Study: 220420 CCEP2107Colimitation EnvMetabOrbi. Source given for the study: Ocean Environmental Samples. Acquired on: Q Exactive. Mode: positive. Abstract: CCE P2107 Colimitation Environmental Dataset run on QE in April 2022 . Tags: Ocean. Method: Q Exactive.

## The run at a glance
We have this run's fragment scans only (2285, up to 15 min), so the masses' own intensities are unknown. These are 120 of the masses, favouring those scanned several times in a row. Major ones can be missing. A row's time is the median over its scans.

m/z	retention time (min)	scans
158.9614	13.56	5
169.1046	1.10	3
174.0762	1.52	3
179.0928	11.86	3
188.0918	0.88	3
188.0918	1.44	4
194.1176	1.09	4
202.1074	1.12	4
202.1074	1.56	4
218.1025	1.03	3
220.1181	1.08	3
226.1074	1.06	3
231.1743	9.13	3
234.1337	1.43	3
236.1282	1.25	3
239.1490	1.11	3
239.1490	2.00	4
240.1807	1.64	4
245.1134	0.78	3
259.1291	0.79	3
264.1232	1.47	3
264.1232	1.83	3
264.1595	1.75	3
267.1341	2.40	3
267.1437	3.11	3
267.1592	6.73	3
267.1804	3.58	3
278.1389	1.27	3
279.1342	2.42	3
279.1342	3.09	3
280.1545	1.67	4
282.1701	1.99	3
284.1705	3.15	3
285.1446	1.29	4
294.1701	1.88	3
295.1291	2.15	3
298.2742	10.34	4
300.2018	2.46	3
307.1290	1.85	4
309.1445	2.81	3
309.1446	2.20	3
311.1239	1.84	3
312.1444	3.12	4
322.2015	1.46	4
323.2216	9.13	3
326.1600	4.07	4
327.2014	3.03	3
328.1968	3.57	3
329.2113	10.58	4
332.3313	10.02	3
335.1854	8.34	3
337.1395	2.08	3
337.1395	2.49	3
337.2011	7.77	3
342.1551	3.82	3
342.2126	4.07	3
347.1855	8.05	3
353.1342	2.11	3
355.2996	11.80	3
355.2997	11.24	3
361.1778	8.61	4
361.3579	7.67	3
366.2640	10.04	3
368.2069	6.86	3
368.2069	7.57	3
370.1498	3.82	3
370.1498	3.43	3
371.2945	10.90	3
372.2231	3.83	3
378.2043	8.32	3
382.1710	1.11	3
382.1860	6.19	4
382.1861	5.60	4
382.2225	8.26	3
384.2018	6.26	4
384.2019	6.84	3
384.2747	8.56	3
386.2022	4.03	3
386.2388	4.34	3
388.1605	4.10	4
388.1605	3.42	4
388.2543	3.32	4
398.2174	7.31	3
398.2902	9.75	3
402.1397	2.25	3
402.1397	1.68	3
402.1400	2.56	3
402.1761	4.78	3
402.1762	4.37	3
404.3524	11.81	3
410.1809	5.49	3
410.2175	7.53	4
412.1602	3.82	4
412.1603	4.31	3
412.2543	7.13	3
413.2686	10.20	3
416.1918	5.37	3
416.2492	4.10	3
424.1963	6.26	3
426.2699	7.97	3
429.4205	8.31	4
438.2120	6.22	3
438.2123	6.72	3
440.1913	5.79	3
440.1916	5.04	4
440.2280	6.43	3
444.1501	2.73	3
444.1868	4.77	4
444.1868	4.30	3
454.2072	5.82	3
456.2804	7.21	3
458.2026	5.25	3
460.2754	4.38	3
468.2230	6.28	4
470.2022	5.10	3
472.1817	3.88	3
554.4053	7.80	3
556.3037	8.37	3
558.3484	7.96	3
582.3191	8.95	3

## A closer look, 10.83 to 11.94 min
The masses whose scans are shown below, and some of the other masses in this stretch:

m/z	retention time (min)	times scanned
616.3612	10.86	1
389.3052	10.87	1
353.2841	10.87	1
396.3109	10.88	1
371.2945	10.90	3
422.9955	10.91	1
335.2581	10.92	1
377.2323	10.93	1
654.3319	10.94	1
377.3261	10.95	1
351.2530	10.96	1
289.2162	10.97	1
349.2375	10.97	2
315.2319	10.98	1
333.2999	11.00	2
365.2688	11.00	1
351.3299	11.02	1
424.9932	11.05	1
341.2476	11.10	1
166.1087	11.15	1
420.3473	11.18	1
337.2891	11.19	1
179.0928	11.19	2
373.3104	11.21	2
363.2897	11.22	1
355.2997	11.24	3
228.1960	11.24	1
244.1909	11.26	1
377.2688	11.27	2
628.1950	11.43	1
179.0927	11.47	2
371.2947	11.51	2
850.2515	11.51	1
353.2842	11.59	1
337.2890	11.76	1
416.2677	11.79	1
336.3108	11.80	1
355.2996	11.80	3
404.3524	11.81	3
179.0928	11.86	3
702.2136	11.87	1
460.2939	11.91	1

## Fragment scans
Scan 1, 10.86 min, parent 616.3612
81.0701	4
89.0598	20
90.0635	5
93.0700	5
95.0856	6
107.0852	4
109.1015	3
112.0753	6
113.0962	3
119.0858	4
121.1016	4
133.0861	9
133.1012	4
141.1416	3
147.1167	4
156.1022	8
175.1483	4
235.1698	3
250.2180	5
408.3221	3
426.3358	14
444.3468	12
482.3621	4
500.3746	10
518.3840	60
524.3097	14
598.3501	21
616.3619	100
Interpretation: Best formula C31H54NO9P as [M+H]+; not identified further.
Fragment ions:
- 81.0701 = C6H9+
- 93.0700 = C7H9+
- 95.0856 = C7H11+
- 107.0852 = C8H11+
- 109.1015 = C8H13+
- 112.0753 = C6H10NO+
- 113.0962 = C7H13O+
- 119.0858 = C9H11+
- 121.1016 = C9H13+
- 133.1012 = C10H13+
- 147.1167 = C11H15+
- 156.1022 = C8H14NO2+
- 175.1483 = C13H19+
- 235.1698 = C15H23O2+
- 444.3468 = C28H46NO3+ (C3H9O6P lost)
- 518.3840 = C31H52NO5+ (H3PO4 lost)
- 598.3501 = C31H53NO8P+ (H2O lost)
- 616.3619 = C31H55NO9P+ precursor

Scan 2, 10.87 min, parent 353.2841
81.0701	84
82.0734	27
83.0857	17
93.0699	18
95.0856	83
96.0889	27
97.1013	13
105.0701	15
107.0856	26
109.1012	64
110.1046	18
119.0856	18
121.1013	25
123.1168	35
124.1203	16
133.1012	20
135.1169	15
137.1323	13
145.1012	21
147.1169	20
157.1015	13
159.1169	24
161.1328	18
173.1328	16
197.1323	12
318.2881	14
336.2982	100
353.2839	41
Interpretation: The ion is C25H37O+. Estimated probability 0.95. Class: Prenol lipids. This scan alone may not settle the call.
Fragment ions:
- 81.0701 = C6H9+
- 83.0857 = C6H11+
- 93.0699 = C7H9+
- 95.0856 = C7H11+
- 97.1013 = C7H13+
- 105.0701 = C8H9+
- 107.0856 = C8H11+
- 109.1012 = C8H13+
- 119.0856 = C9H11+
- 121.1013 = C9H13+
- 123.1168 = C9H15+
- 133.1012 = C10H13+
- 135.1169 = C10H15+
- 137.1323 = C10H17+
- 145.1012 = C11H13+
- 147.1169 = C11H15+
- 157.1015 = C12H13+ (C13H24O lost)
- 159.1169 = C12H15+ (C13H22O lost)
- 161.1328 = C12H17+ (C13H20O lost)
- 173.1328 = C13H17+ (C12H20O lost)
- 197.1323 = C15H17+ (C10H20O lost)
- 353.2839 = C25H37O+ precursor

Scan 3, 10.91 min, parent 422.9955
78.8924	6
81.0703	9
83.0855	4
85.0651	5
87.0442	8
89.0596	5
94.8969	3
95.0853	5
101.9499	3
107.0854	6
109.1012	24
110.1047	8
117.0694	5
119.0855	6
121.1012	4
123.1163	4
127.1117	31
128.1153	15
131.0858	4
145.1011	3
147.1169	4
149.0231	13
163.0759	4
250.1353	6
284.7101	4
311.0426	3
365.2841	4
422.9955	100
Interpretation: Low-mass fragments fit 149.0231 C8H5O3+, 147.1169 C11H15+, 145.1011 C11H13+, 131.0858 C10H11+, 127.1117 C8H15O+, 121.1012 C9H13+, 119.0855 C9H11+, 109.1012 C8H13+, 107.0854 C8H11+, 95.0853 C7H11+, 89.0596 C4H9O2+, 87.0442 C4H7O2+, 85.0651 C5H9O+, 83.0855 C6H11+, 81.0703 C6H9+. Commonly read as 149.0231 (phthalate), 89.0596 (polyethylene glycol unit), though other structures fit.

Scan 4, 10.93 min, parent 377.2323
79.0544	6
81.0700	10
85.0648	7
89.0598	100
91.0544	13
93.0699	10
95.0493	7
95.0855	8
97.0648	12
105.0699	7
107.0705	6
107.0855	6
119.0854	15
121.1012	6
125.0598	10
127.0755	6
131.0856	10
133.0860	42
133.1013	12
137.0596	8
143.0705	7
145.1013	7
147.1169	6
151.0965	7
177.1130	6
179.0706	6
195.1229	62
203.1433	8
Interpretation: The ion is C22H33O5+. Estimated probability 1.00.
Fragment ions:
- 79.0544 = C6H7+
- 81.0700 = C6H9+
- 85.0648 = C5H9O+
- 91.0544 = C7H7+
- 93.0699 = C7H9+
- 95.0493 = C6H7O+
- 95.0855 = C7H11+
- 97.0648 = C6H9O+
- 105.0699 = C8H9+
- 107.0705 = C4H11O3+
- 107.0855 = C8H11+
- 119.0854 = C9H11+
- 121.1012 = C9H13+
- 125.0598 = C7H9O2+
- 127.0755 = C7H11O2+
- 131.0856 = C10H11+
- 133.1013 = C10H13+
- 137.0596 = C8H9O2+
- 143.0705 = C7H11O3+
- 145.1013 = C11H13+
- 147.1169 = C11H15+
- 151.0965 = C6H15O4+
- 179.0706 = C10H11O3+ (C12H22O2 lost)
- 195.1229 = C8H19O5+ (C14H14 lost)
- 203.1433 = C14H19O+ (C8H14O4 lost)

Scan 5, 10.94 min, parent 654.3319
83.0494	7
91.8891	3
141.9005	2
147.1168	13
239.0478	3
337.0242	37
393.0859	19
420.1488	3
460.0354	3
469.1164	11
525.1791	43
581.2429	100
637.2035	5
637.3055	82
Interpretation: [M+NH4]+ of C33H50O8P2; best candidate, uncertain: CC(C)(C)c1ccc(OP2(=O)OCC3(CO2)COP(=O)(Oc2ccc(C(C)(C)C)cc2C(C)(C)C)OC3)c(C(C)(C)C)c1. Estimated probability 0.66. Class: Organic phosphoric acids and derivatives.
Possible structures for C33H50O8P2 [M+NH4]+ (probability):
- CC(C)(C)c1ccc(OP2(=O)OCC3(CO2)COP(=O)(Oc2ccc(C(C)(C)C)cc2C(C)(C)C)OC3)c(C(C)(C)C)c1 (0.66)
- not listed (0.34)
Fragment ions:
- 83.0494 = C5H7O+
- 147.1168 = C11H15+
- 337.0242 = C11H15O8P2+
- 393.0859 = C15H23O8P2+
- 525.1791 = C25H35O8P2+ (C8H19N lost)
- 581.2429 = C29H43O8P2+ (C4H11N lost)
- 637.3055 = C33H51O8P2+ (NH3 lost)

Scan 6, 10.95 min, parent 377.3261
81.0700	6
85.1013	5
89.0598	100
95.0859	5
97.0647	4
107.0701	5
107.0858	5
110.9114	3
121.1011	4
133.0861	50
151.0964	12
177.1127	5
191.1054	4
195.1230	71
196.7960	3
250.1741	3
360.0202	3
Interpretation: [M+H]+ of C21H44O5; a weak lead is 2-[2-[2-(2-tridecoxyethoxy)ethoxy]ethoxy]ethanol, CCCCCCCCCCCCCOCCOCCOCCOCCO or something close to it. Estimated probability 0.61. Class: Organooxygen compounds.
Fragment ions:
- 81.0700 = C6H9+
- 85.1013 = C6H13+
- 95.0859 = C7H11+
- 107.0701 = C4H11O3+
- 107.0858 = C8H11+
- 121.1011 = C9H13+
- 151.0964 = C6H15O4+
- 195.1230 = C8H19O5+ (C13H26 lost)

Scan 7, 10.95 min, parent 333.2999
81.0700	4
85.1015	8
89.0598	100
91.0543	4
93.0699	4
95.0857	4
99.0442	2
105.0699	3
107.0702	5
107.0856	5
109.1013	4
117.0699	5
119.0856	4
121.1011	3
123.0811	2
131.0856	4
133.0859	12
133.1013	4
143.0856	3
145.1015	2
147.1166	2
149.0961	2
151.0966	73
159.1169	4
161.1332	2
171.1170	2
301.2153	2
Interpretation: [M+H]+ of C19H40O4; a weak lead is 2-[2-(2-tridecoxyethoxy)ethoxy]ethanol, CCCCCCCCCCCCCOCCOCCOCCO or something close to it. Estimated probability 0.51. Class: Organooxygen compounds.
Fragment ions:
- 81.0700 = C6H9+
- 85.1015 = C6H13+
- 91.0543 = C7H7+
- 93.0699 = C7H9+
- 107.0702 = C4H11O3+
- 107.0856 = C8H11+
- 119.0856 = C9H11+
- 133.1013 = C10H13+
- 151.0966 = C6H15O4+ (C13H26 lost)

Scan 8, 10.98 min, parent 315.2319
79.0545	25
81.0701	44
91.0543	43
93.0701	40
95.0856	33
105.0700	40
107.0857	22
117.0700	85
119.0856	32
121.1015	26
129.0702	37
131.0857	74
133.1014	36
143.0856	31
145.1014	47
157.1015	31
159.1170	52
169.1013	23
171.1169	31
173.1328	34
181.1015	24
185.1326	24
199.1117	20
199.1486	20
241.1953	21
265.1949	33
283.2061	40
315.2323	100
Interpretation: Tentatively the lipid FA 20:5;O methyl ester (C21H32O3, [M+H-H2O]+). Estimated probability 0.84.
Fragment ions:
- 79.0545 = C6H7+
- 81.0701 = C6H9+
- 91.0543 = C7H7+
- 93.0701 = C7H9+
- 95.0856 = C7H11+
- 105.0700 = C8H9+
- 107.0857 = C8H11+
- 117.0700 = C9H9+ (C12H22O2 lost)
- 119.0856 = C9H11+ (C12H20O2 lost)
- 121.1015 = C9H13+ (C12H18O2 lost)
- 129.0702 = C10H9+ (C11H22O2 lost)
- 131.0857 = C10H11+ (C11H20O2 lost)
- 133.1014 = C10H13+ (C11H18O2 lost)
- 143.0856 = C11H11+ (C10H20O2 lost)
- 145.1014 = C11H13+ (C10H18O2 lost)
- 157.1015 = C12H13+ (C9H18O2 lost)
- 159.1170 = C12H15+ (C9H16O2 lost)
- 169.1013 = C13H13+ (C8H18O2 lost)
- 171.1169 = C13H15+ (C8H16O2 lost)
- 173.1328 = C13H17+ (C8H14O2 lost)
- 185.1326 = C14H17+ (C7H14O2 lost)
- 199.1117 = C14H15O+ (C7H16O lost)
- 199.1486 = C15H19+ (C6H12O2 lost)
- 241.1953 = C18H25+ (C3H6O2 lost)
- 265.1949 = C20H25+
- 283.2061 = C20H27O+ (CH4O lost)
- 315.2323 = C21H31O2+ precursor

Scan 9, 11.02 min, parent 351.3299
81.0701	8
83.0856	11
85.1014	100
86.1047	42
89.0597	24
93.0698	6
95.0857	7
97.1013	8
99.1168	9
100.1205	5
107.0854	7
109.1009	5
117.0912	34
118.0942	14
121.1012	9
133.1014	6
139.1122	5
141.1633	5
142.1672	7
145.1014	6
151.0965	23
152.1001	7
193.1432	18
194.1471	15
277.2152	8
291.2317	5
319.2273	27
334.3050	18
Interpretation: Low-mass fragments fit 151.0965 C6H15O4+, 145.1014 C11H13+, 133.1014 C10H13+, 121.1012 C9H13+, 117.0912 C6H13O2+, 107.0854 C8H11+, 99.1168 C7H15+, 97.1013 C7H13+, 95.0857 C7H11+, 93.0698 C7H9+, 89.0597 C4H9O2+, 85.1014 C6H13+, 83.0856 C6H11+, 81.0701 C6H9+. Commonly read as 89.0597 (polyethylene glycol unit), though other structures fit.

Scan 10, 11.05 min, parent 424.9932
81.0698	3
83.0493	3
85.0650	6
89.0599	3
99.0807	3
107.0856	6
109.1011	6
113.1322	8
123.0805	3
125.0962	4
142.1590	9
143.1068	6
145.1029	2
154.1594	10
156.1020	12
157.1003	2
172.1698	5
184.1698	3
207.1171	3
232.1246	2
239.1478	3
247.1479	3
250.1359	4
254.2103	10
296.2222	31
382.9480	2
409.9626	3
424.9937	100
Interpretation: Low-mass fragments fit 172.1698 C10H22NO+, 156.1020 C8H14NO2+, 154.1594 C10H20N+, 143.1068 C8H15O2+, 142.1590 C9H20N+, 125.0962 C8H13O+, 123.0805 C8H11O+, 113.1322 C8H17+, 109.1011 C8H13+, 107.0856 C8H11+, 99.0807 C6H11O+, 89.0599 C4H9O2+, 85.0650 C5H9O+, 83.0493 C5H7O+, 81.0698 C6H9+.

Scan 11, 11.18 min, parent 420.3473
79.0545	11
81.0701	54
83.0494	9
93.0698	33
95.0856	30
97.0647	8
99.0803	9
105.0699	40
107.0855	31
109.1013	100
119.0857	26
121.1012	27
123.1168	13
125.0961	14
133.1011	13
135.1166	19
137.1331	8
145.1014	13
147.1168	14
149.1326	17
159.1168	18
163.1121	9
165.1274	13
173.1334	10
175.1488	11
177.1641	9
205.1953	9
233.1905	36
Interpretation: The ion is C26H46NO3+. Estimated probability 1.00.
Fragment ions:
- 79.0545 = C6H7+
- 81.0701 = C6H9+
- 83.0494 = C5H7O+
- 93.0698 = C7H9+
- 95.0856 = C7H11+
- 97.0647 = C6H9O+
- 99.0803 = C6H11O+
- 105.0699 = C8H9+
- 107.0855 = C8H11+
- 109.1013 = C8H13+
- 119.0857 = C9H11+
- 121.1012 = C9H13+
- 123.1168 = C9H15+
- 125.0961 = C8H13O+
- 133.1011 = C10H13+
- 135.1166 = C10H15+
- 137.1331 = C10H17+
- 145.1014 = C11H13+
- 147.1168 = C11H15+
- 149.1326 = C11H17+
- 159.1168 = C12H15+
- 163.1121 = C11H15O+
- 165.1274 = C11H17O+
- 173.1334 = C13H17+
- 175.1488 = C13H19+
- 177.1641 = C13H21+
- 205.1953 = C15H25+
- 233.1905 = C16H25O+ (C10H21NO2 lost)

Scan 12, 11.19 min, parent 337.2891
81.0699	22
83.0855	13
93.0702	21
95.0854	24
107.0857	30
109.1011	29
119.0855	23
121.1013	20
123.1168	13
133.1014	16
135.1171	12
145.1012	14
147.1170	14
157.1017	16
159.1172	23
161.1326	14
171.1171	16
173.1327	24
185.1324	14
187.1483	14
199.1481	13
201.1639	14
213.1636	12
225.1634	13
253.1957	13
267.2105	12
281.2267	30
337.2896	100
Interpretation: Ion formula probably C25H37+. Estimated probability 0.77.
Fragment ions:
- 81.0699 = C6H9+
- 83.0855 = C6H11+
- 93.0702 = C7H9+
- 95.0854 = C7H11+
- 107.0857 = C8H11+
- 109.1011 = C8H13+
- 119.0855 = C9H11+
- 121.1013 = C9H13+
- 123.1168 = C9H15+
- 133.1014 = C10H13+
- 135.1171 = C10H15+
- 145.1012 = C11H13+ (C14H24 lost)
- 147.1170 = C11H15+ (C14H22 lost)
- 157.1017 = C12H13+ (C13H24 lost)
- 159.1172 = C12H15+ (C13H22 lost)
- 161.1326 = C12H17+ (C13H20 lost)
- 171.1171 = C13H15+ (C12H22 lost)
- 173.1327 = C13H17+ (C12H20 lost)
- 185.1324 = C14H17+ (C11H20 lost)
- 187.1483 = C14H19+ (C11H18 lost)
- 199.1481 = C15H19+ (C10H18 lost)
- 201.1639 = C15H21+ (C10H16 lost)
- 213.1636 = C16H21+ (C9H16 lost)
- 225.1634 = C17H21+ (C8H16 lost)
- 253.1957 = C19H25+ (C6H12 lost)
- 267.2105 = C20H27+ (C5H10 lost)
- 281.2267 = C21H29+ (C4H8 lost)
- 337.2896 = C25H37+ precursor

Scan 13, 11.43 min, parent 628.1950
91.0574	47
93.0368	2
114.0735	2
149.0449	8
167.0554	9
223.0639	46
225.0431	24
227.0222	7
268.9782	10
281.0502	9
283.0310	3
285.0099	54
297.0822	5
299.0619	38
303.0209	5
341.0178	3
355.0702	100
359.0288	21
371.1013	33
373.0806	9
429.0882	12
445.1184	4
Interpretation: Reads as siloxane background ion. Estimated probability 0.95.

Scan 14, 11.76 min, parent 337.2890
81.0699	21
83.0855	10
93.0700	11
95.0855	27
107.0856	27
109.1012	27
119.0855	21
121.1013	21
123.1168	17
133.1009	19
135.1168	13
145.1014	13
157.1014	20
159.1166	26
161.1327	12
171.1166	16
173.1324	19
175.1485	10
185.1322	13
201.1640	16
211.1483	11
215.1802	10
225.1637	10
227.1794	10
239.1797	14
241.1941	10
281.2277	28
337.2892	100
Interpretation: Ion formula probably C25H37+. Estimated probability 0.77.
Fragment ions:
- 81.0699 = C6H9+
- 83.0855 = C6H11+
- 93.0700 = C7H9+
- 95.0855 = C7H11+
- 107.0856 = C8H11+
- 109.1012 = C8H13+
- 119.0855 = C9H11+
- 121.1013 = C9H13+
- 123.1168 = C9H15+
- 133.1009 = C10H13+
- 135.1168 = C10H15+
- 145.1014 = C11H13+ (C14H24 lost)
- 157.1014 = C12H13+ (C13H24 lost)
- 159.1166 = C12H15+ (C13H22 lost)
- 161.1327 = C12H17+ (C13H20 lost)
- 171.1166 = C13H15+ (C12H22 lost)
- 173.1324 = C13H17+ (C12H20 lost)
- 175.1485 = C13H19+ (C12H18 lost)
- 185.1322 = C14H17+ (C11H20 lost)
- 201.1640 = C15H21+ (C10H16 lost)
- 211.1483 = C16H19+ (C9H18 lost)
- 215.1802 = C16H23+ (C9H14 lost)
- 225.1637 = C17H21+ (C8H16 lost)
- 227.1794 = C17H23+ (C8H14 lost)
- 239.1797 = C18H23+ (C7H14 lost)
- 337.2892 = C25H37+ precursor

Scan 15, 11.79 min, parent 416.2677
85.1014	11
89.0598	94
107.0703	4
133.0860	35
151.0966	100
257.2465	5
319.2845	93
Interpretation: Likely 2-[2-(2-dodecoxyethoxy)ethoxy]ethyl hydrogen sulfate, CCCCCCCCCCCCOCCOCCOCCOS(=O)(=O)O or a close isomer (C18H38O7S, [M+NH4]+). Estimated probability 0.70. Class: Organic sulfuric acids and derivatives.
Fragment ions:
- 85.1014 = C6H13+
- 89.0598 = C4H9O2+
- 107.0703 = C4H11O3+
- 133.0860 = C6H13O3+
- 151.0966 = C6H15O4+
- 319.2845 = C18H39O4+ (H3NO3S lost)

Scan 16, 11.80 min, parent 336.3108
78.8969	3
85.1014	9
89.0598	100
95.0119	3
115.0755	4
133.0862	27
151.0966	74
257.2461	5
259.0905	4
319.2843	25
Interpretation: Likely Triethylene Glycol Monododecyl Ether, CCCCCCCCCCCCOCCOCCOCCO or a close isomer (C18H38O4, [M+NH4]+). Estimated probability 0.72. Class: Organooxygen compounds.
Fragment ions:
- 85.1014 = C6H13+
- 151.0966 = C6H15O4+ (C12H27N lost)
- 319.2843 = C18H39O4+ (NH3 lost)

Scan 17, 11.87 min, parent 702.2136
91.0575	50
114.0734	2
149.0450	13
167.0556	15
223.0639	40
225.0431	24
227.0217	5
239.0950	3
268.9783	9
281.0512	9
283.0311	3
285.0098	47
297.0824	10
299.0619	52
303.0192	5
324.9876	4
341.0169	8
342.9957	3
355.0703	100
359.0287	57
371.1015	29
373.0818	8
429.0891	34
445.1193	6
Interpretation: Reads as siloxane background ion. Estimated probability 0.95.

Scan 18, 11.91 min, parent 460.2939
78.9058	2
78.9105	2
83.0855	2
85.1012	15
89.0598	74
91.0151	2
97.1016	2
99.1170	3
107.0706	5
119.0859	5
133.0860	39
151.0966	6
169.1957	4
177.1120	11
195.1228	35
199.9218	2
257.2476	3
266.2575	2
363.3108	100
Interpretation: Likely CCCCCCCCCCCCOCCOCCOCCOCCOS(=O)(=O)O or a close isomer (C20H42O8S, [M+NH4]+). Estimated probability 0.75. Class: Organic sulfuric acids and derivatives.
Fragment ions:
- 85.1012 = C6H13+
- 89.0598 = C4H9O2+
- 107.0706 = C4H11O3+
- 119.0859 = C9H11+
- 133.0860 = C6H13O3+
- 151.0966 = C6H15O4+
- 177.1120 = C8H17O4+
- 195.1228 = C8H19O5+
- 363.3108 = C20H43O5+ (H3NO3S lost)

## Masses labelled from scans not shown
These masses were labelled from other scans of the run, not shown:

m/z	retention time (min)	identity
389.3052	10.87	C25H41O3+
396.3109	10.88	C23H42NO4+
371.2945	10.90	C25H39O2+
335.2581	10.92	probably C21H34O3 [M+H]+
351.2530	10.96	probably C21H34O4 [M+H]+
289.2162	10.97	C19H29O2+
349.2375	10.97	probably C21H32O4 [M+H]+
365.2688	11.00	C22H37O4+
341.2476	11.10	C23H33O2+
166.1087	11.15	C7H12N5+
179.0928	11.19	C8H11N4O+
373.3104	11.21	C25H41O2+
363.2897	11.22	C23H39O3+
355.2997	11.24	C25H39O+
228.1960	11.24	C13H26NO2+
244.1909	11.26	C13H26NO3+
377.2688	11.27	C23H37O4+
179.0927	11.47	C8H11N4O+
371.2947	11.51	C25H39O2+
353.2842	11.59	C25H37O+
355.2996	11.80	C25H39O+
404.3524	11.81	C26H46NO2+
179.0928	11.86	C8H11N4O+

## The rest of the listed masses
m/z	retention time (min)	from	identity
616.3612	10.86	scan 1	probably C31H54NO9P [M+H]+
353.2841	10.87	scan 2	probably C25H37O+
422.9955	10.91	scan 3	no label
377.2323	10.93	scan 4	C22H33O5+
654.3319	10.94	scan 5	tentatively CC(C)(C)c1ccc(OP2(=O)OCC3(CO2)COP(=O)(Oc2ccc(C(C)(C)C)cc2C(C)(C)C)OC3)c(C(C)(C)C)c1, C33H50O8P2 [M+NH4]+, usually a lab contaminant
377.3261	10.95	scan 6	tentatively 2-[2-[2-(2-tridecoxyethoxy)ethoxy]ethoxy]ethanol or an isomer, C21H44O5 [M+H]+, usually a lab contaminant
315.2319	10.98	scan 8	tentatively FA 20:5;O methyl ester, C21H32O3 [M+H-H2O]+
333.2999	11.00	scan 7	tentatively 2-[2-(2-tridecoxyethoxy)ethoxy]ethanol or an isomer, C19H40O4 [M+H]+, usually a lab contaminant
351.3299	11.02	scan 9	no label
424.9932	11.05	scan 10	no label
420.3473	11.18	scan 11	C26H46NO3+
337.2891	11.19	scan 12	tentatively C25H37+
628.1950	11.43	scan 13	probably a siloxane background ion
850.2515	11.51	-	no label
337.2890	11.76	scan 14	tentatively C25H37+
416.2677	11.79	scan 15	likely 2-[2-(2-dodecoxyethoxy)ethoxy]ethyl hydrogen sulfate or an isomer, C18H38O7S [M+NH4]+, usually a lab contaminant
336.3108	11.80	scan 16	likely Triethylene Glycol Monododecyl Ether or an isomer, C18H38O4 [M+NH4]+, usually a lab contaminant
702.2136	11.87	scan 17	probably a siloxane background ion
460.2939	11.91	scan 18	likely CCCCCCCCCCCCOCCOCCOCCOCCOS(=O)(=O)O or an isomer, C20H42O8S [M+NH4]+, usually a lab contaminant